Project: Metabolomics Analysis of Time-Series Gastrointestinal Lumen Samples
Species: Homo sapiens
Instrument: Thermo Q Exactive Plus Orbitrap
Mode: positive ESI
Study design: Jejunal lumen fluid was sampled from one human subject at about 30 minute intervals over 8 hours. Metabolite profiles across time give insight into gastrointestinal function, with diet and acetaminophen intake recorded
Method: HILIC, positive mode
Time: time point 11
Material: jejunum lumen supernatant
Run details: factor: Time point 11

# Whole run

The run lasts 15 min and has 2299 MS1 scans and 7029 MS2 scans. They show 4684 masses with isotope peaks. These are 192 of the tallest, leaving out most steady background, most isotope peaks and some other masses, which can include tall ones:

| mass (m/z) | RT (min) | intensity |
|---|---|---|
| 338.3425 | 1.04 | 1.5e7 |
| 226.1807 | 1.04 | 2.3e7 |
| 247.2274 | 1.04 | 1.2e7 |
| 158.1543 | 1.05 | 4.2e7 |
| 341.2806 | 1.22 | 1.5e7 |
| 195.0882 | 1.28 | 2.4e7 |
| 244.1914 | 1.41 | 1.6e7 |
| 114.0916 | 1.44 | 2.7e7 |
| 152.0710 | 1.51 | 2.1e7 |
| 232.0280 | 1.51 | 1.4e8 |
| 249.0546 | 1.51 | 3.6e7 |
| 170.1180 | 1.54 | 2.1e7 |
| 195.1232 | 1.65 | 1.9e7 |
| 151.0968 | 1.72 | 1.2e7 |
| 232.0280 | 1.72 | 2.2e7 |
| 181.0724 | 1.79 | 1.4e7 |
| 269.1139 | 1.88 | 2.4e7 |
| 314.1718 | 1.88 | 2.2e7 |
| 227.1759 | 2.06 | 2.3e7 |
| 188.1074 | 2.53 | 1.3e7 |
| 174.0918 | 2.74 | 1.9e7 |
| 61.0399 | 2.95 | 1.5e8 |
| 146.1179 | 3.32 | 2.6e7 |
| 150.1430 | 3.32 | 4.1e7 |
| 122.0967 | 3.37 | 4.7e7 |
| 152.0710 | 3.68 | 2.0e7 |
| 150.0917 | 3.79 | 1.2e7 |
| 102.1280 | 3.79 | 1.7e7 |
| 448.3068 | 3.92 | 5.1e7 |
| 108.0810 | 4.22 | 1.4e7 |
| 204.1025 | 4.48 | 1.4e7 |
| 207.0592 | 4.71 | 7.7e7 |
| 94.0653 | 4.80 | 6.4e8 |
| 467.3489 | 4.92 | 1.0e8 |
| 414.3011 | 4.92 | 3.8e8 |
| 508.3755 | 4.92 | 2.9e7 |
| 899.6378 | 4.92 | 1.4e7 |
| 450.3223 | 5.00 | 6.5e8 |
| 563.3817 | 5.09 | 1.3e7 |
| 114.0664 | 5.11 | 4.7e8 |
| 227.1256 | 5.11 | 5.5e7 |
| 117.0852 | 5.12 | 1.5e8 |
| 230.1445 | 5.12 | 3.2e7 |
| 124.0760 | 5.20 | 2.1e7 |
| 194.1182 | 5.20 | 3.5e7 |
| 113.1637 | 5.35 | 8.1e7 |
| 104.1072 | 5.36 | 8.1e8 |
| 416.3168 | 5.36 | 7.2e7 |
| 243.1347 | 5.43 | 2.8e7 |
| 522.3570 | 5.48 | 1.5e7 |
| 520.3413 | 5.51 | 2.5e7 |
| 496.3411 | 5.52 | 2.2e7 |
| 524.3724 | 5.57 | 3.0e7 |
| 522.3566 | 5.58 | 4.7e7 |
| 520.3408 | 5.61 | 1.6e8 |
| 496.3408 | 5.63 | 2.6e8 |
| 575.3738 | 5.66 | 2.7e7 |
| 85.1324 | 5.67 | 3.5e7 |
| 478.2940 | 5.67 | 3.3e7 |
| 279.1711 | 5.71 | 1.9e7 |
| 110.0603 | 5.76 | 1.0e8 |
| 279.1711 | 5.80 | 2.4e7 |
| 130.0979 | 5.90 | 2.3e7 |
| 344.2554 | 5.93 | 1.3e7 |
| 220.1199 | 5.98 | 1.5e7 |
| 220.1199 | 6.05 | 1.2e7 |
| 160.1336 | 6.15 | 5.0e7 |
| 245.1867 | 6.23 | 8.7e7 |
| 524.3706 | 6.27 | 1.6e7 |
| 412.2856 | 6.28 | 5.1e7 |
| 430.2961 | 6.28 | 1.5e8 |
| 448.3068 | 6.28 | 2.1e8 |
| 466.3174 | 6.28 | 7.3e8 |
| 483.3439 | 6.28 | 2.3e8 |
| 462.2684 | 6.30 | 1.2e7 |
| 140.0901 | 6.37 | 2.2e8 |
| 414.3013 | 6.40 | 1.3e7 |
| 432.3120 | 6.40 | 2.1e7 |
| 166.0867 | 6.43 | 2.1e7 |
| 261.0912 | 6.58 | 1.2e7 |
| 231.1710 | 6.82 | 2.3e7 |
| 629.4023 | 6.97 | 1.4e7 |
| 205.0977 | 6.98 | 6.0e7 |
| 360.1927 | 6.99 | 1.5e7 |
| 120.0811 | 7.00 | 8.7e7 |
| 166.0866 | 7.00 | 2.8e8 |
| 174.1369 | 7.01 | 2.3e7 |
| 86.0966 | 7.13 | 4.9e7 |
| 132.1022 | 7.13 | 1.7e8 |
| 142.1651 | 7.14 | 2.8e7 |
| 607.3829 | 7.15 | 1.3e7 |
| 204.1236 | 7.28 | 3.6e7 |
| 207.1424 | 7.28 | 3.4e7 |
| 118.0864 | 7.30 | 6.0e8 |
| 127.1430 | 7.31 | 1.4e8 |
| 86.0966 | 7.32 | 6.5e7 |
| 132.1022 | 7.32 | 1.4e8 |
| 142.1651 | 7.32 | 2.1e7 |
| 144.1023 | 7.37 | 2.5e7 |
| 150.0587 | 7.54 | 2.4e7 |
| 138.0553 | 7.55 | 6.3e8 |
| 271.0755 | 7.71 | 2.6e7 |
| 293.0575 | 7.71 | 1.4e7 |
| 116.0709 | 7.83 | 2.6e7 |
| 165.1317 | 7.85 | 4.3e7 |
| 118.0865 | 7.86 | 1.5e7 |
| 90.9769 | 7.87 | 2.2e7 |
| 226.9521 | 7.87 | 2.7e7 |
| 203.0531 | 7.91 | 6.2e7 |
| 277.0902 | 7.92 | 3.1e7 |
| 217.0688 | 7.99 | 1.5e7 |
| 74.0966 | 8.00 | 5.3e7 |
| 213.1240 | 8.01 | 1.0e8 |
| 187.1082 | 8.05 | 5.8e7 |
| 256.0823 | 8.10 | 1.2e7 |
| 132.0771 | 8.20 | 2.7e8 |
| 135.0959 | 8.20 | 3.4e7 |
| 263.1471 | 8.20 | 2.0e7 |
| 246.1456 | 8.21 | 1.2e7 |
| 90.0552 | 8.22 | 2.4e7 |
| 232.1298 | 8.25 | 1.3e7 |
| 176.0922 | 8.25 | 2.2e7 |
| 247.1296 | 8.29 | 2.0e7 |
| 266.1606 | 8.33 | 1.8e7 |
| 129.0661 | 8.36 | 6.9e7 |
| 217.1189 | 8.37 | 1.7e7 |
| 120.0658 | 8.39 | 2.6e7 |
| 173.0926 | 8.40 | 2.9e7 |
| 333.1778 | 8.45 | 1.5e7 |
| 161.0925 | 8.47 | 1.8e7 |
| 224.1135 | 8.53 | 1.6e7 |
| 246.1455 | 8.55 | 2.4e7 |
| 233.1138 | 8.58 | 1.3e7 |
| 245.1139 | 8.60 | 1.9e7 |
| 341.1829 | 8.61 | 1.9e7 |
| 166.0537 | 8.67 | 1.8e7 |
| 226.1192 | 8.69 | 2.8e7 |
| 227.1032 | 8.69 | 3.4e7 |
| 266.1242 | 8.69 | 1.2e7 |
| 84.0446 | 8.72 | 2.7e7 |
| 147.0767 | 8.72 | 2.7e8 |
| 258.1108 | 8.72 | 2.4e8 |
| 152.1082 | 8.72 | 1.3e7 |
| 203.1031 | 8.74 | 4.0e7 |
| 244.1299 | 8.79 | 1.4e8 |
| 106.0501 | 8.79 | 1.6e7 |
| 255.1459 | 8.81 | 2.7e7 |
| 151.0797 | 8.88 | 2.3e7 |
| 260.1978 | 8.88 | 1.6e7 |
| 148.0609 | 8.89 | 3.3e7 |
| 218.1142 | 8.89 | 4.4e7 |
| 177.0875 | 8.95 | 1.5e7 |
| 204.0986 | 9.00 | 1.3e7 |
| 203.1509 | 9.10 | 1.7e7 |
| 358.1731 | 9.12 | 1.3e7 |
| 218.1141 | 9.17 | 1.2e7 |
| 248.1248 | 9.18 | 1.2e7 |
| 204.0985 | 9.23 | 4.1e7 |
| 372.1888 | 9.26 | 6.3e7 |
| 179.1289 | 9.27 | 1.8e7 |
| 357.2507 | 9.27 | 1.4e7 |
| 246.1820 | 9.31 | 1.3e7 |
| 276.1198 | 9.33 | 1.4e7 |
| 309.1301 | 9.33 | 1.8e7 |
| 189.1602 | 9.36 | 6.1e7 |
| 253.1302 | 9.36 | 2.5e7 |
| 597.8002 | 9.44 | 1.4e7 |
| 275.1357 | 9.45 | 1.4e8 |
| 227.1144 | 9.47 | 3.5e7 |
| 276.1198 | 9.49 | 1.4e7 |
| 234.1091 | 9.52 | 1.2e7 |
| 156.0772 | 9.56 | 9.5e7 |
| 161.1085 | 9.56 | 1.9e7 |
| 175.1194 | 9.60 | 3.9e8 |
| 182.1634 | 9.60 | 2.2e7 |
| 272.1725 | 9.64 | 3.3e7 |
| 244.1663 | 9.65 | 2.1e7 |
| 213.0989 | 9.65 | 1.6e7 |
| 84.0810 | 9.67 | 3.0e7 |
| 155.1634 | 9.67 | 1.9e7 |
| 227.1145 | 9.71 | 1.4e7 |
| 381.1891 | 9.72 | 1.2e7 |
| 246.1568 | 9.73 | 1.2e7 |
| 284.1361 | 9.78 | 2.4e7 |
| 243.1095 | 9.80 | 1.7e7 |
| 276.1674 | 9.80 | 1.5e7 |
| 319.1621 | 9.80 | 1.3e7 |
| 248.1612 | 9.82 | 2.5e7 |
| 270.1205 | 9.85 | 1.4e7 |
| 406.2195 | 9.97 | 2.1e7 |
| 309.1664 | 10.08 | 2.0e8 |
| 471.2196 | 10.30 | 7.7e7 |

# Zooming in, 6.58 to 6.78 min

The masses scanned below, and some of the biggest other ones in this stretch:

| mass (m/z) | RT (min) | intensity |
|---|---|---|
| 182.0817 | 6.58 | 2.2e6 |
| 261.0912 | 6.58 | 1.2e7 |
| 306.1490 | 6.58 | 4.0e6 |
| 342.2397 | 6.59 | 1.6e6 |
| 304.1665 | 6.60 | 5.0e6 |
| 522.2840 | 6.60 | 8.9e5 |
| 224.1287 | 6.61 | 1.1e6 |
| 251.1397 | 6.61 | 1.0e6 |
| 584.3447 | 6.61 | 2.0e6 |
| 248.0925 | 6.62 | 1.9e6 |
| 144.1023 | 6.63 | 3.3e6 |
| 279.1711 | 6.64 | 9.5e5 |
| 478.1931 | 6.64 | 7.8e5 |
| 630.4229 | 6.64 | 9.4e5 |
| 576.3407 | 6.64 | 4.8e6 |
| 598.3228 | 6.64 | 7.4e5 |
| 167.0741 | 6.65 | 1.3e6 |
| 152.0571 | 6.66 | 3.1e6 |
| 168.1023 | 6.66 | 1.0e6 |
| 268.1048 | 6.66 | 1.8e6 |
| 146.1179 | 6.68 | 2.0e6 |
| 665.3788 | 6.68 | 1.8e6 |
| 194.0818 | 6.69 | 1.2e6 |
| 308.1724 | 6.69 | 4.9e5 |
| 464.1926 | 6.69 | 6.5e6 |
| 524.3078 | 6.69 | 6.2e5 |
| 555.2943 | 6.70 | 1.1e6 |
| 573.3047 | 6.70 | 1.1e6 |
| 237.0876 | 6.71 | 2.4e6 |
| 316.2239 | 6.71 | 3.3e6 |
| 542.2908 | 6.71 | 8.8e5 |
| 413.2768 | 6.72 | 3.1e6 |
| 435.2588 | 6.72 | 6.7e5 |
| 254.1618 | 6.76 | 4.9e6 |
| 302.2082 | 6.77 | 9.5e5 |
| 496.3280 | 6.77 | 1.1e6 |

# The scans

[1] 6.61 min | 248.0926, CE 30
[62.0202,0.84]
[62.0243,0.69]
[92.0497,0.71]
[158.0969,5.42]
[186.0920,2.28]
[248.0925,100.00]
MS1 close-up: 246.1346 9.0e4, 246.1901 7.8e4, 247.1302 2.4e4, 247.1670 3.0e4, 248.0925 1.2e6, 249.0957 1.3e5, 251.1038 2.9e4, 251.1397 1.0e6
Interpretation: Best formula C13H13NO4 as [M+H]+; not identified further.
Peak formulas, by exact mass:
248.0925 precursor
186.0920 C12H12NO+ loss of CH2O3
158.0969 C11H12N+ loss of C2H2O4
92.0497 C6H6N+
62.0243 CH4NO2+

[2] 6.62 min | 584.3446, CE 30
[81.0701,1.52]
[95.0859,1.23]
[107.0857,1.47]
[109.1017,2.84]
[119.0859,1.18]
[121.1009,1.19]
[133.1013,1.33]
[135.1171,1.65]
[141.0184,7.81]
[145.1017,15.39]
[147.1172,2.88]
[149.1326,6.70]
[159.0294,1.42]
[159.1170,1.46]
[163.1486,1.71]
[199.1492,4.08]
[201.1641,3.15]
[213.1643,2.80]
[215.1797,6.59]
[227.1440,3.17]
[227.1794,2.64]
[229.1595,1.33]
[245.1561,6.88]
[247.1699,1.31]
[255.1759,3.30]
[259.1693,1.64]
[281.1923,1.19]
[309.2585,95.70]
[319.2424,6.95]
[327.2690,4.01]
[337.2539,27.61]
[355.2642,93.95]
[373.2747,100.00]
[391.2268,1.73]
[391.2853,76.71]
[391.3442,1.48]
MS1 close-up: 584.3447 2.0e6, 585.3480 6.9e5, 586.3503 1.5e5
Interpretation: Likely formula C30H46O10 ([M+NH4]+, ion C30H50NO10+). Class: Steroids and steroid derivatives.
Peak formulas, by exact mass:
391.2853 C24H39O4+
373.2747 C24H37O3+
355.2642 C24H35O2+
327.2690 C23H35O+
319.2424 C24H31+
309.2585 C23H33+
215.1797 C16H23+
199.1492 C15H19+
149.1326 C11H17+
145.1017 C11H13+
141.0184 C6H5O4+

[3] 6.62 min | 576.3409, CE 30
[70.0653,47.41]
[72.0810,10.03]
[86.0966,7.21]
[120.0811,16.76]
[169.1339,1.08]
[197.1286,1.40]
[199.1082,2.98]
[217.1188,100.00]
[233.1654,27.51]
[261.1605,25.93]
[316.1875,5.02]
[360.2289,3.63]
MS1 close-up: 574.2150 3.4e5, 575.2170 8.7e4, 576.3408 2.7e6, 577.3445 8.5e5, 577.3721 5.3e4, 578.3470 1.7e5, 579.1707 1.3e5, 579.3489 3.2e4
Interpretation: Likely formula C29H45N5O7 ([M+H]+, ion C29H46N5O7+).
Peak formulas, by exact mass:
316.1875 C14H26N3O5+
261.1605 C15H21N2O2+
233.1654 C14H21N2O+
217.1188 C9H17N2O4+
120.0811 C8H10N+
86.0966 C5H12N+
72.0810 C4H10N+
70.0653 C4H8N+

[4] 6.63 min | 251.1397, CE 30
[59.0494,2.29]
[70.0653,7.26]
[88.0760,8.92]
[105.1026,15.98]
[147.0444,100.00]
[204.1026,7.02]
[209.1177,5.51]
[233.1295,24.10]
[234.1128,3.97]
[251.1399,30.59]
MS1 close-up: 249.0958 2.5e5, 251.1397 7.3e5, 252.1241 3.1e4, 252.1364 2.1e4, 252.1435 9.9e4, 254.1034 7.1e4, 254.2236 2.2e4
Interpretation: Likely formula C13H18N2O3 ([M+H]+, ion C13H19N2O3+). Class: Cinnamic acids and derivatives.
Structure candidates for C13H18N2O3 [M+H]+, most likely first:
1-Coumaroyl-2-hydroxyputrescine, NCCC(O)CNC(=O)C=Cc1ccc(O)cc1, p=0.33
other, p=0.67
Peak formulas, by exact mass:
251.1399 precursor
233.1295 C13H17N2O2+ loss of H2O
209.1177 C12H17O3+ loss of CH2N2
204.1026 C12H14NO2+ loss of CH5NO
147.0444 C9H7O2+
105.1026 C4H13N2O+
88.0760 C4H10NO+
70.0653 C4H8N+

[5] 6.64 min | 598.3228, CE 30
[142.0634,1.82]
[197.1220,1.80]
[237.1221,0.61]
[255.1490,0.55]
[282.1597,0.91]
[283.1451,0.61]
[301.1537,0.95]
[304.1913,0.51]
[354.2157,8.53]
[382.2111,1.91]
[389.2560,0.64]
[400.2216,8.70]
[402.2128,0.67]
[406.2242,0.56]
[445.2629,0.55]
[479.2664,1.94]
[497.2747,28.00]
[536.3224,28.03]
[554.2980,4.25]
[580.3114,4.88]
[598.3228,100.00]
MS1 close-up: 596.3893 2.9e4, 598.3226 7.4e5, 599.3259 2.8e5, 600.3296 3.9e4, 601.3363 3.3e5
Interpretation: Appears at about the same time as scan 3, and the two masses fit one molecule, C29H45N5O7, as [M+H]+ there and [M+Na]+ here. So this ion is probably C29H45N5NaO7+.
Peak formulas, by exact mass:
598.3228 precursor
580.3114 C29H43N5NaO6+ loss of H2O
536.3224 C28H43N5NaO4+ loss of CH2O3
497.2747 C25H38N4NaO5+
479.2664 C27H35N4O4+
400.2216 C20H31N3NaO4+
382.2111 C20H29N3NaO3+
354.2157 C19H29N3NaO2+
142.0634 C8H9NNa+

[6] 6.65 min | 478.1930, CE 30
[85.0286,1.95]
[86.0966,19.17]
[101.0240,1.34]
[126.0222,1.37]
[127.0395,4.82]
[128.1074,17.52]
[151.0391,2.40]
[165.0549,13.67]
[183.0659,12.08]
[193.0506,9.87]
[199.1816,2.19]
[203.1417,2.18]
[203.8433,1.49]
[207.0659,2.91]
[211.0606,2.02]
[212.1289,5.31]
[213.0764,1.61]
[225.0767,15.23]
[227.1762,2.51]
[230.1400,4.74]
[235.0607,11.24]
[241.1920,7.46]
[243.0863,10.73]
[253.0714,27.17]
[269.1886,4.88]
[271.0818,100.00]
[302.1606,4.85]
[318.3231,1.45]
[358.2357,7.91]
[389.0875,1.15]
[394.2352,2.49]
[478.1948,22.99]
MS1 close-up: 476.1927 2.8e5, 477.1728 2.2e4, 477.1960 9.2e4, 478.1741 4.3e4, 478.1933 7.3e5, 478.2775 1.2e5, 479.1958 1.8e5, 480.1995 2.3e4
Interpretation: Fragments with one fitting formula: 128.1074 C7H14NO+, 86.0966 C5H12N+. Often a marker: 86.0966 (leucine or isoleucine immonium); isomers are possible. Formula: undetermined. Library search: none.

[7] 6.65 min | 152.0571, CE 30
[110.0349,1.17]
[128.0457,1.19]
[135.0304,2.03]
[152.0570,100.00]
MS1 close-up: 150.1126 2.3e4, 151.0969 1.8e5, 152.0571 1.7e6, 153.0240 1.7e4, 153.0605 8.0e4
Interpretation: Composition C5H6N5O+; not identified further.
Peak formulas, by exact mass:
152.0570 precursor
135.0304 C5H3N4O+ loss of NH3
110.0349 C4H4N3O+ loss of CH2N2

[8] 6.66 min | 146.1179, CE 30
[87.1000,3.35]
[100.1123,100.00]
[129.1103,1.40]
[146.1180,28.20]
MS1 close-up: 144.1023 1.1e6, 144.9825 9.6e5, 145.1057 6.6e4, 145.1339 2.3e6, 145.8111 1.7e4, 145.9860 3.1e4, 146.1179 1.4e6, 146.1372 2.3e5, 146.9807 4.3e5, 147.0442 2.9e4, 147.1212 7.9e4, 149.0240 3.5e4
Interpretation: Composition C7H16NO2+; not identified further.
Peak formulas, by exact mass:
146.1180 precursor
100.1123 C6H14N+ loss of CH2O2

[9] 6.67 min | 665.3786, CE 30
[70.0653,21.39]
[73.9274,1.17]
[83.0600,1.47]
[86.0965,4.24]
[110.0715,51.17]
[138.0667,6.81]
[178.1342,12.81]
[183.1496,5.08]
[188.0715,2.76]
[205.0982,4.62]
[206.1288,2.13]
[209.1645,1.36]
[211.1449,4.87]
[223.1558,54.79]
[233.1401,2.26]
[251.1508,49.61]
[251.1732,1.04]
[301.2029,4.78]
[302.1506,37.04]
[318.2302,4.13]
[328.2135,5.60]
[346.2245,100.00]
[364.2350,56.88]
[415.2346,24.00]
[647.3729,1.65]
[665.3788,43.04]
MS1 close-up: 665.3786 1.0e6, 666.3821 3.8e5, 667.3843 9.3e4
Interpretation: Likely formula C34H48N8O6 ([M+H]+, ion C34H49N8O6+).
Peak formulas, by exact mass:
665.3788 precursor
415.2346 C22H31N4O4+
364.2350 C18H30N5O3+
346.2245 C18H28N5O2+
318.2302 C17H28N5O+
302.1506 C16H20N3O3+
301.2029 C17H25N4O+
251.1508 C12H19N4O2+
223.1558 C11H19N4O+
211.1449 C11H19N2O2+
205.0982 C11H13N2O2+
183.1496 C10H19N2O+
178.1342 C10H16N3+
138.0667 C6H8N3O+
110.0715 C5H8N3+
86.0965 C5H12N+
70.0653 C4H8N+

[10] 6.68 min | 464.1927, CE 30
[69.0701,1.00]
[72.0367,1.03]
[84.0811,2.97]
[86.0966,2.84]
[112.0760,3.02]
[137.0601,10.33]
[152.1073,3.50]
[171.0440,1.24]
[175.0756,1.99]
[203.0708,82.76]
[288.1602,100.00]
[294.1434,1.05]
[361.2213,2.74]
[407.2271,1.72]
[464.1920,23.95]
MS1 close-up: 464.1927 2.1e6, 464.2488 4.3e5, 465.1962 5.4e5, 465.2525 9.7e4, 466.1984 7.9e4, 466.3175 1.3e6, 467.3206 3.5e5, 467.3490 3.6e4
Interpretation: Composition C23H30NO9+; not identified further.
Peak formulas, by exact mass:
464.1920 precursor
288.1602 C17H22NO3+
203.0708 C12H11O3+
137.0601 C8H9O2+

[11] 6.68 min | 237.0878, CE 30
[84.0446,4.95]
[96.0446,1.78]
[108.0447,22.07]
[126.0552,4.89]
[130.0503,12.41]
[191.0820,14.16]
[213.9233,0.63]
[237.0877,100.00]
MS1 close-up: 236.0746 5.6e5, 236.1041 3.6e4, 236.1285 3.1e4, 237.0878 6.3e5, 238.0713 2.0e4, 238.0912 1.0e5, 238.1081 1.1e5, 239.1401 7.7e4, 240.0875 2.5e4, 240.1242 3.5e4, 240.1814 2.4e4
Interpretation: Likely formula C11H12N2O4 ([M+H]+, ion C11H13N2O4+).
Peak formulas, by exact mass:
237.0877 precursor
191.0820 C10H11N2O2+ loss of CH2O2
130.0503 C5H8NO3+
126.0552 C6H8NO2+
108.0447 C6H6NO+
96.0446 C5H6NO+
84.0446 C4H6NO+

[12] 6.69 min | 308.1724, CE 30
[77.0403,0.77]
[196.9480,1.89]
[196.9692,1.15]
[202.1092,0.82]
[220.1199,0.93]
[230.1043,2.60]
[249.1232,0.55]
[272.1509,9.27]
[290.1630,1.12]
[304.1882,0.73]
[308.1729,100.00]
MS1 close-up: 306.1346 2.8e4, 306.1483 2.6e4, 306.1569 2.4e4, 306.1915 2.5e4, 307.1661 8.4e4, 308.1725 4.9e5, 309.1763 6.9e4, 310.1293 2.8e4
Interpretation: Mass differences fit 2 H2O to 272.1509. Formula: undetermined. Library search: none.

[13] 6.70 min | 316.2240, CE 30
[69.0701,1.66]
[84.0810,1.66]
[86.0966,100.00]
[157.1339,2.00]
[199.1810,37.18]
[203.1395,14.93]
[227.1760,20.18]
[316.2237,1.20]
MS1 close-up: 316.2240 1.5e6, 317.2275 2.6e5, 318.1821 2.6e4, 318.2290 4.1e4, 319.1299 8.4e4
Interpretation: Likely formula C15H29N3O4 ([M+H]+, ion C15H30N3O4+).
Structure candidates for C15H29N3O4 [M+H]+, most likely first:
Ile-Ile-Ala, CCC(C)C(N)C(=O)NC(C(=O)NC(C)C(=O)O)C(C)CC, p=0.09
Leu-Leu-Ala, CC(C)CC(N)C(=O)NC(CC(C)C)C(=O)NC(C)C(=O)O, p=0.06
Ile-Leu-Ala, CCC(C)C(N)C(=O)NC(CC(C)C)C(=O)NC(C)C(=O)O, p=0.06
Leu-Ile-Ala, CCC(C)C(NC(=O)C(N)CC(C)C)C(=O)NC(C)C(=O)O, p=0.05
other, p=0.74
Peak formulas, by exact mass:
316.2237 precursor
227.1760 C12H23N2O2+ loss of C3H7NO2
203.1395 C9H19N2O3+
199.1810 C11H23N2O+
86.0966 C5H12N+

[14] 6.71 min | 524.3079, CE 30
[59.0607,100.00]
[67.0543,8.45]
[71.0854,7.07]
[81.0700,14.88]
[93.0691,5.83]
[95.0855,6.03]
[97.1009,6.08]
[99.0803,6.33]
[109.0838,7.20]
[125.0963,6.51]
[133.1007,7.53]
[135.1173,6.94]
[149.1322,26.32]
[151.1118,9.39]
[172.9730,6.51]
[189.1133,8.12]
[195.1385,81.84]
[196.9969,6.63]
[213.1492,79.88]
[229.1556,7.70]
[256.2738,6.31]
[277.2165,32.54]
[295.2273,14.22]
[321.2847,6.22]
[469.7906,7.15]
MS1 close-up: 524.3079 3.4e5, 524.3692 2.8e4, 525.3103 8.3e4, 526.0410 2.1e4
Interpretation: Fragments with one fitting formula: 151.1118 C10H15O+, 135.1173 C10H15+, 125.0963 C8H13O+, 99.0803 C6H11O+, 95.0855 C7H11+, 81.0700 C6H9+, 71.0854 C5H11+, 67.0543 C5H7+, 59.0607 C2H7N2+. Formula: undetermined. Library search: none.

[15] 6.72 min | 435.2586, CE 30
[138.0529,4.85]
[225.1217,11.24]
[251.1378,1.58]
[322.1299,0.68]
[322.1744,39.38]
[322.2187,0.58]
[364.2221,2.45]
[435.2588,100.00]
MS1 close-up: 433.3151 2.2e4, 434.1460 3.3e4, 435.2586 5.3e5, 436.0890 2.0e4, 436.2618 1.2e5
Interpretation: Likely formula C20H36N4O5 ([M+Na]+, ion C20H36N4NaO5+). Class: Polypeptides.
Peak formulas, by exact mass:
435.2588 precursor
364.2221 C17H31N3NaO4+ loss of C3H5NO
322.1744 C14H25N3NaO4+
251.1378 C11H20N2NaO3+
225.1217 C9H18N2NaO3+
138.0529 C5H9NNaO2+

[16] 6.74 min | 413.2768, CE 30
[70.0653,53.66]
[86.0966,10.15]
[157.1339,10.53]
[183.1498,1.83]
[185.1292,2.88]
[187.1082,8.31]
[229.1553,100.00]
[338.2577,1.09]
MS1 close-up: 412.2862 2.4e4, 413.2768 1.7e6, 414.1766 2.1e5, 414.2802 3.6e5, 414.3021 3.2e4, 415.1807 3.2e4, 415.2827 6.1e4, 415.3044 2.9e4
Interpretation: Elutes with scan 15, and together they fit one molecule, C20H36N4O5, as [M+Na]+ there and [M+H]+ here. Tentatively CCC(C)C(NC(=O)C(N)CC(C)C)C(=O)N1CCCC1C(=O)NC(C)C(=O)O or a related isomer (C20H36N4O5, [M+H]+). Class: Polypeptides.
Peak formulas, by exact mass:
229.1553 C11H21N2O3+
187.1082 C8H15N2O3+
157.1339 C8H17N2O+
86.0966 C5H12N+
70.0653 C4H8N+

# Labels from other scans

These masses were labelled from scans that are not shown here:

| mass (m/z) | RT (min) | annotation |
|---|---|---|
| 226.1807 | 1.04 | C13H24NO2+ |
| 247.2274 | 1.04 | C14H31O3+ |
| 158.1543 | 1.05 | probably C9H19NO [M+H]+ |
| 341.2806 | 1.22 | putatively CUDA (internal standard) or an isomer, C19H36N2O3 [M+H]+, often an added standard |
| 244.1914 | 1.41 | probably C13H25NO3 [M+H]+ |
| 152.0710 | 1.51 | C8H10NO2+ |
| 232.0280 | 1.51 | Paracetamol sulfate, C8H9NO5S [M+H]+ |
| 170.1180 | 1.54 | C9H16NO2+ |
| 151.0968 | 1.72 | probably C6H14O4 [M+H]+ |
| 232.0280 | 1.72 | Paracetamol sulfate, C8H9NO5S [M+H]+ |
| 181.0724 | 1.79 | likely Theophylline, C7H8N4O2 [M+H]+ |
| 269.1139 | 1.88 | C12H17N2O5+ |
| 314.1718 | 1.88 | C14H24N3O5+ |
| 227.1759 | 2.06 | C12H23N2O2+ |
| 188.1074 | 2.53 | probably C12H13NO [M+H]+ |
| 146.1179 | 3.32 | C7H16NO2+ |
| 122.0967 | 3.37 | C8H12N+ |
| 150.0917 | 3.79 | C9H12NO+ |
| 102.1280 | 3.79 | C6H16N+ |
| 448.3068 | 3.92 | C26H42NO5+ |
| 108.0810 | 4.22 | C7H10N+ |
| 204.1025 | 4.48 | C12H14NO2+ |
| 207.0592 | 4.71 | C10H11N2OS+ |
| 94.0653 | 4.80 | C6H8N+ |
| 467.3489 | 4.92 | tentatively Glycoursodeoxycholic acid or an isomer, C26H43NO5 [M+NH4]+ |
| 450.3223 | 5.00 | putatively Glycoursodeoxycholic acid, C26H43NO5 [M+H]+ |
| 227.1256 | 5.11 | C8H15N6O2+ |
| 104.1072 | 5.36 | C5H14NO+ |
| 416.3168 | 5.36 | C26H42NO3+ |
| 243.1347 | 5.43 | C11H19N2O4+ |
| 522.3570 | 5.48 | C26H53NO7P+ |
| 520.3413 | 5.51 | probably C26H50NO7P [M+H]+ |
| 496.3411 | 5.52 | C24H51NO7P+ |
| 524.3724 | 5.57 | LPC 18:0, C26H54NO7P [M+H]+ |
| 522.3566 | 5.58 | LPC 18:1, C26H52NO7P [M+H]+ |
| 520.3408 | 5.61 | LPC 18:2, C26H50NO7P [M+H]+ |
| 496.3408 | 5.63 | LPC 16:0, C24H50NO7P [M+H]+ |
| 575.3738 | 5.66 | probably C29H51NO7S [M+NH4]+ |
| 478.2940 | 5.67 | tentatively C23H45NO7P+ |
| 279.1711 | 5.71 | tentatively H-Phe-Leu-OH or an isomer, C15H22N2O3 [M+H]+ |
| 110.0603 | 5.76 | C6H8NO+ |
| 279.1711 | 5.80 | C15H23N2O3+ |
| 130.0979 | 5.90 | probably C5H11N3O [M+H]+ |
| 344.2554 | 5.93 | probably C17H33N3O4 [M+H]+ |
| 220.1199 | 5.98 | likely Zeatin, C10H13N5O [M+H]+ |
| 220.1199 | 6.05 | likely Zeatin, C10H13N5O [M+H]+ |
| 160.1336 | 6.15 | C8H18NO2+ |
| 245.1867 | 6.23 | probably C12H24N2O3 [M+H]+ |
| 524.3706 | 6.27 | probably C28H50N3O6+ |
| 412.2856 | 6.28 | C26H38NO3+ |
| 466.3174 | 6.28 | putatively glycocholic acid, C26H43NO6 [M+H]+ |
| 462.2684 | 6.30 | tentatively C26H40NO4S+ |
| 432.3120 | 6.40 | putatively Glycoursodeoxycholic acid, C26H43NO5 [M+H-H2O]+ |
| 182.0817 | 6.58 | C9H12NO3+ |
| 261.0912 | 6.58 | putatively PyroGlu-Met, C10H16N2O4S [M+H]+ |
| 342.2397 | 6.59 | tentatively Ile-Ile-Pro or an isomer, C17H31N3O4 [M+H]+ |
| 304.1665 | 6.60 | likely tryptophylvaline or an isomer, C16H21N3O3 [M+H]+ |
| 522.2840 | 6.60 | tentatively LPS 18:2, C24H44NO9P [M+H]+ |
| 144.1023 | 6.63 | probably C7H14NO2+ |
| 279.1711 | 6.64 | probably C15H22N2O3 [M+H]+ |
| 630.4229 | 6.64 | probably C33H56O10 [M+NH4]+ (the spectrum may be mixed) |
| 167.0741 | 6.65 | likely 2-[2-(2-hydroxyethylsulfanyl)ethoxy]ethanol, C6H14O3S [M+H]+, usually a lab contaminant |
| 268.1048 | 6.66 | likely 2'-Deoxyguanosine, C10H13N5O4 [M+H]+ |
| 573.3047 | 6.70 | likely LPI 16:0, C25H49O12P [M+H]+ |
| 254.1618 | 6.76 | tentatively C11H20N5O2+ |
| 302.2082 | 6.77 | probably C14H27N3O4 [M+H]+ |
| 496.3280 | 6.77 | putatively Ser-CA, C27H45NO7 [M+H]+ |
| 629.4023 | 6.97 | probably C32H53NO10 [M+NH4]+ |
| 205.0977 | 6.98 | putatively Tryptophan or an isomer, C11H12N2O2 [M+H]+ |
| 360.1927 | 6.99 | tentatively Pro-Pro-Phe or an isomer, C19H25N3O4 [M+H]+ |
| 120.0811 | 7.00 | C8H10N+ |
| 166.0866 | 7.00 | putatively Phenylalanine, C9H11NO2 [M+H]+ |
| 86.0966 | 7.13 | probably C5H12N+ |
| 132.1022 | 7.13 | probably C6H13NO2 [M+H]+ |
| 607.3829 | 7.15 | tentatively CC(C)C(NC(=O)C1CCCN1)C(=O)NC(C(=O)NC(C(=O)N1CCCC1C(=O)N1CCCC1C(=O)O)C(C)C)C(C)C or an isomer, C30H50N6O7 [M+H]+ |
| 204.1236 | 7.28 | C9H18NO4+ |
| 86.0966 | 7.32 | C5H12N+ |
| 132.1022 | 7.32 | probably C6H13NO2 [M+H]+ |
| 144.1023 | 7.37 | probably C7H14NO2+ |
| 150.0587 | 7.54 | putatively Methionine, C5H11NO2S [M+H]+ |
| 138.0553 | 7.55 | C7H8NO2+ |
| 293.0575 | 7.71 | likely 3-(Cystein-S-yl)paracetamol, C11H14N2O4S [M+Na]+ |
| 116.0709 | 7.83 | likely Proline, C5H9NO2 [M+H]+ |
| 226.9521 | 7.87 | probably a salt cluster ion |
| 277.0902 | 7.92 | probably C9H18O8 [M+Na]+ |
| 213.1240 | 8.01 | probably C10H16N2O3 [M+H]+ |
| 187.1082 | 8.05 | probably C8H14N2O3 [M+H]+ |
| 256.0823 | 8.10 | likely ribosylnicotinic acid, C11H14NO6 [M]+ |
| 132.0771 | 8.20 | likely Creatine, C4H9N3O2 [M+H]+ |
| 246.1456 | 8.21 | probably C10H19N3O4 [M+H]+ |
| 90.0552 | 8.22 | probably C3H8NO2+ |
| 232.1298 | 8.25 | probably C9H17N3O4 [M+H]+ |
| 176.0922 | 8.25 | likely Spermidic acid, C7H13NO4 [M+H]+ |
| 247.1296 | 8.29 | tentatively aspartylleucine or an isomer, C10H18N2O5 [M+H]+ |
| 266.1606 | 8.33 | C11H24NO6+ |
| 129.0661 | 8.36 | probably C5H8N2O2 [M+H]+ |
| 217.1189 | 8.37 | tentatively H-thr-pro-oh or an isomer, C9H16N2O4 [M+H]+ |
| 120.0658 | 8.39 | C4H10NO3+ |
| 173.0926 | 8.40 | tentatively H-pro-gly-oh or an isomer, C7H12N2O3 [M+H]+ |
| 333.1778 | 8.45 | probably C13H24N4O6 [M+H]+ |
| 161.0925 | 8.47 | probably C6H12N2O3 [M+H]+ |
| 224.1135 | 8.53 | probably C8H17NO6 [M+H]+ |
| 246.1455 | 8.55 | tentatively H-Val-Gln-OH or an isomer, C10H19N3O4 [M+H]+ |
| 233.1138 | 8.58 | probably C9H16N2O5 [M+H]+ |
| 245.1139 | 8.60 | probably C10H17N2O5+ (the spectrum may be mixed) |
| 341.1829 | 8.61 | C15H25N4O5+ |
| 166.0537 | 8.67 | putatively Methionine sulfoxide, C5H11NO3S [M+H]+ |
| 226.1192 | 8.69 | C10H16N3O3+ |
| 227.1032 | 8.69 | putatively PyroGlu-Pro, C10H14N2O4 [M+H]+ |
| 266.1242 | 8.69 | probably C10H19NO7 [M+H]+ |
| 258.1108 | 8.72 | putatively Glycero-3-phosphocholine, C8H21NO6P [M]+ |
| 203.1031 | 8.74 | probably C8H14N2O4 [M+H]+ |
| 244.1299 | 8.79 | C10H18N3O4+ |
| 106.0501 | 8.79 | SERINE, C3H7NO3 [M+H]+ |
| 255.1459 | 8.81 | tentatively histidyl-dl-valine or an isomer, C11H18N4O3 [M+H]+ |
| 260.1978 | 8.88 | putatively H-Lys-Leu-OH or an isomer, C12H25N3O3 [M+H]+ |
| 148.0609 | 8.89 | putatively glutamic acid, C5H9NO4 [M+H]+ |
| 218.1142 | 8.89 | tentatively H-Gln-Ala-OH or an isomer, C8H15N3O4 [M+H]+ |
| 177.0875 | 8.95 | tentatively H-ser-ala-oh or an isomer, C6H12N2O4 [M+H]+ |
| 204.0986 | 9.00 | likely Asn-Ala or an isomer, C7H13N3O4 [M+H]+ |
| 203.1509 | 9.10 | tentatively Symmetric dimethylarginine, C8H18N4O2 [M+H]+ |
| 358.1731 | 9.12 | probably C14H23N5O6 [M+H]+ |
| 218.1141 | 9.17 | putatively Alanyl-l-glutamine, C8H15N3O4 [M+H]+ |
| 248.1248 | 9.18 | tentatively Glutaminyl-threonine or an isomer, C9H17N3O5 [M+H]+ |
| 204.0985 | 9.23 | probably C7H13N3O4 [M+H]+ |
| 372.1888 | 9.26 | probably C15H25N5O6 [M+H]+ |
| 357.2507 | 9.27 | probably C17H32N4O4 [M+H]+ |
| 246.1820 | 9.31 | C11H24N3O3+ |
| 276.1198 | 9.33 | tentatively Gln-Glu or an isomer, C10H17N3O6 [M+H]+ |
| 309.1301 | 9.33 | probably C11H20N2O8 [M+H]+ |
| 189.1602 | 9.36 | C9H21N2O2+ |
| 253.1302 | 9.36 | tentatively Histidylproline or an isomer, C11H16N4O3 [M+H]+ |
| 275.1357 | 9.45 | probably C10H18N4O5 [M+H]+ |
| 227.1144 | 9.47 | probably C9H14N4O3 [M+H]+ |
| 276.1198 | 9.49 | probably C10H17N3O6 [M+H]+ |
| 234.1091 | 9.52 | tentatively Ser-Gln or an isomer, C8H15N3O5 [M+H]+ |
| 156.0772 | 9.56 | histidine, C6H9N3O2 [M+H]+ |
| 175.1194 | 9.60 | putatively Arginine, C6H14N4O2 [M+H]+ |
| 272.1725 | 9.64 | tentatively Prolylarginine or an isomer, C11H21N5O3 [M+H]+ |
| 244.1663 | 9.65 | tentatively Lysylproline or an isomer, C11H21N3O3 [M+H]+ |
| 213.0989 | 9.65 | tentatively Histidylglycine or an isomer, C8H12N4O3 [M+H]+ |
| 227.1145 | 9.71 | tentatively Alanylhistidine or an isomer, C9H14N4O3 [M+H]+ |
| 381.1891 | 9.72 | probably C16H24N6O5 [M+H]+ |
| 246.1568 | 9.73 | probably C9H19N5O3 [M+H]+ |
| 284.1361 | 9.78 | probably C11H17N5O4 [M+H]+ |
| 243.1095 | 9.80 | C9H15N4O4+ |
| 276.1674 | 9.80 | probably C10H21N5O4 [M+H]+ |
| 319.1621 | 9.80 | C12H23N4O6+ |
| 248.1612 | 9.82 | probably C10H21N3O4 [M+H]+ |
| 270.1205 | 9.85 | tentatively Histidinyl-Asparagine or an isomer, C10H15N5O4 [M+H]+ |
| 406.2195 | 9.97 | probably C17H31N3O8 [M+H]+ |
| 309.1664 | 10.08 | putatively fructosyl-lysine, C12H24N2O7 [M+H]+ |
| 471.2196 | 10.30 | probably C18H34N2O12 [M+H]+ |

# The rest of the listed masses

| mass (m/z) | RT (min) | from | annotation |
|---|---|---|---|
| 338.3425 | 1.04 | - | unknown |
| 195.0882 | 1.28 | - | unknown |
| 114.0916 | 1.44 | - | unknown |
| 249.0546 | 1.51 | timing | probably [M+NH4]+ of the molecule that gives 232.0280 (Paracetamol sulfate) |
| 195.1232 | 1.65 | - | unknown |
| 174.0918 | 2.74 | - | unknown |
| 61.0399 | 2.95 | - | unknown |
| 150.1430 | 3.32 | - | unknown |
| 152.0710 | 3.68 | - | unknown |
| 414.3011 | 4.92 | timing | probably [M+H-2H2O]+ of the molecule that gives 467.3489 (tentatively Glycoursodeoxycholic acid or an isomer) |
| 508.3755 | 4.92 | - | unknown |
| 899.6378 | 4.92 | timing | probably [2M+H]+ of the molecule that gives 467.3489 (tentatively Glycoursodeoxycholic acid or an isomer) |
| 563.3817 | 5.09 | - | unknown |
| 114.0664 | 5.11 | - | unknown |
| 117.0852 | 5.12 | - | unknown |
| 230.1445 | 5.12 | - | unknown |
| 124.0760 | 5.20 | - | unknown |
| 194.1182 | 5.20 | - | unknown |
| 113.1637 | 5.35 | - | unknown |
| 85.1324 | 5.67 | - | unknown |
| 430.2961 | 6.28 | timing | probably [M+H-2H2O]+ of the molecule that gives 466.3174 (putatively glycocholic acid) |
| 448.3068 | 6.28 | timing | probably [M+H-H2O]+ of the molecule that gives 466.3174 (putatively glycocholic acid) |
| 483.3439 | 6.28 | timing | probably [M+NH4]+ of the molecule that gives 466.3174 (putatively glycocholic acid) |
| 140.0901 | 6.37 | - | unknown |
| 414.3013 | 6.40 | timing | probably [M+H-2H2O]+ of the molecule that gives 432.3120 (putatively Glycoursodeoxycholic acid) |
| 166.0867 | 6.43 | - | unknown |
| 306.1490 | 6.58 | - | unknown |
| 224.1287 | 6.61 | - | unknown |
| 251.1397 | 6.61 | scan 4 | probably C13H18N2O3 [M+H]+ |
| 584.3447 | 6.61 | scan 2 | probably C30H46O10 [M+NH4]+ |
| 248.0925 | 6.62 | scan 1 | probably C13H13NO4 [M+H]+ |
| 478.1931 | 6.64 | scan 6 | unknown |
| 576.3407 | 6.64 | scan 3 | probably C29H45N5O7 [M+H]+ |
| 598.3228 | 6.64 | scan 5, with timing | probably [M+Na]+ of the molecule that gives 576.3407 (C29H45N5O7) |
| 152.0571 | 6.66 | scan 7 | C5H6N5O+ |
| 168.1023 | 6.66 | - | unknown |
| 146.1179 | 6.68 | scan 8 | C7H16NO2+ |
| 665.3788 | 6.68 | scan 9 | probably C34H48N8O6 [M+H]+ |
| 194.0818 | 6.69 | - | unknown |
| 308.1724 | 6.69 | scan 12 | unknown |
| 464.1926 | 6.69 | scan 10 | C23H30NO9+ |
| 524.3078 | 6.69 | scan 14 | unknown |
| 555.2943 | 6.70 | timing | probably [M+H-H2O]+ of the molecule that gives 573.3047 (likely LPI 16:0) |
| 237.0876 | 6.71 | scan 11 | probably C11H12N2O4 [M+H]+ |
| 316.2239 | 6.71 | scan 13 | probably C15H29N3O4 [M+H]+ |
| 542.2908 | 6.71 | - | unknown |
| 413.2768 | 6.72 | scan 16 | tentatively CCC(C)C(NC(=O)C(N)CC(C)C)C(=O)N1CCCC1C(=O)NC(C)C(=O)O or an isomer, C20H36N4O5 [M+H]+ |
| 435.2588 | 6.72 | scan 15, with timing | probably [M+Na]+ of the molecule that gives 413.2768 (C20H36N4O5) |
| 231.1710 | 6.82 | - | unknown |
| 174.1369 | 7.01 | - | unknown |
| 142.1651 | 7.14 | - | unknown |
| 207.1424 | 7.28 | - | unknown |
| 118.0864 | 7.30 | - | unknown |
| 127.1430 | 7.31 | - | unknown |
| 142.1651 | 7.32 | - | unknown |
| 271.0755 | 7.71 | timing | probably [M+H]+ of the molecule that gives 293.0575 (likely 3-(Cystein-S-yl)paracetamol) |
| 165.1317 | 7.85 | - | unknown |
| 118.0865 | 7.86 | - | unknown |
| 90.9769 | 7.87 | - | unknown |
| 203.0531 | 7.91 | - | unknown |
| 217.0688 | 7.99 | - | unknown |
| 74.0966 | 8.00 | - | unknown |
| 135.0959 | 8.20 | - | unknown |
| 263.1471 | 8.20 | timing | probably [2M+H]+ of the molecule that gives 132.0771 (likely Creatine) |
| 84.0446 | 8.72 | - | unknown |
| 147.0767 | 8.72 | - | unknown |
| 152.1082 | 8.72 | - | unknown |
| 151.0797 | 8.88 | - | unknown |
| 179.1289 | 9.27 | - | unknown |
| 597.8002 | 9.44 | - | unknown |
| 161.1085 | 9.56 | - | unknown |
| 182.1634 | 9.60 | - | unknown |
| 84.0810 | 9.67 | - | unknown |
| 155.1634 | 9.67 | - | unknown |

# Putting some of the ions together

- At 1.51 min, 2 masses probably come from one molecule, Paracetamol sulfate (C8H9NO5S): 232.0280 [M+H]+ and 249.0546 [M+NH4]+.
- At 4.92 min, 3 masses probably come from one molecule, tentatively Glycoursodeoxycholic acid or an isomer (C26H43NO5): 467.3489 [M+NH4]+, 414.3011 [M+H-2H2O]+ and 899.6378 [2M+H]+.
- At 6.28 min, 4 masses probably come from one molecule, putatively glycocholic acid (C26H43NO6): 466.3174 [M+H]+, 483.3439 [M+NH4]+, 448.3068 [M+H-H2O]+ and 430.2961 [M+H-2H2O]+.
- At 6.40 min, 2 masses probably come from one molecule, putatively Glycoursodeoxycholic acid (C26H43NO5): 432.3120 [M+H-H2O]+ and 414.3013 [M+H-2H2O]+.
- At 6.64 min, 2 masses probably come from one molecule, C29H45N5O7: 576.3407 [M+H]+ and 598.3228 [M+Na]+.
- At 6.70 min, 2 masses probably come from one molecule, likely LPI 16:0 (C25H49O12P): 573.3047 [M+H]+ and 555.2943 [M+H-H2O]+.
- At 6.72 min, 2 masses probably come from one molecule, tentatively CCC(C)C(NC(=O)C(N)CC(C)C)C(=O)N1CCCC1C(=O)NC(C)C(=O)O or an isomer (C20H36N4O5): 413.2768 [M+H]+ and 435.2588 [M+Na]+.
- At 7.71 min, 2 masses probably come from one molecule, likely 3-(Cystein-S-yl)paracetamol (C11H14N2O4S): 293.0575 [M+Na]+ and 271.0755 [M+H]+.
- At 8.20 min, 2 masses probably come from one molecule, likely Creatine (C4H9N3O2): 132.0771 [M+H]+ and 263.1471 [2M+H]+.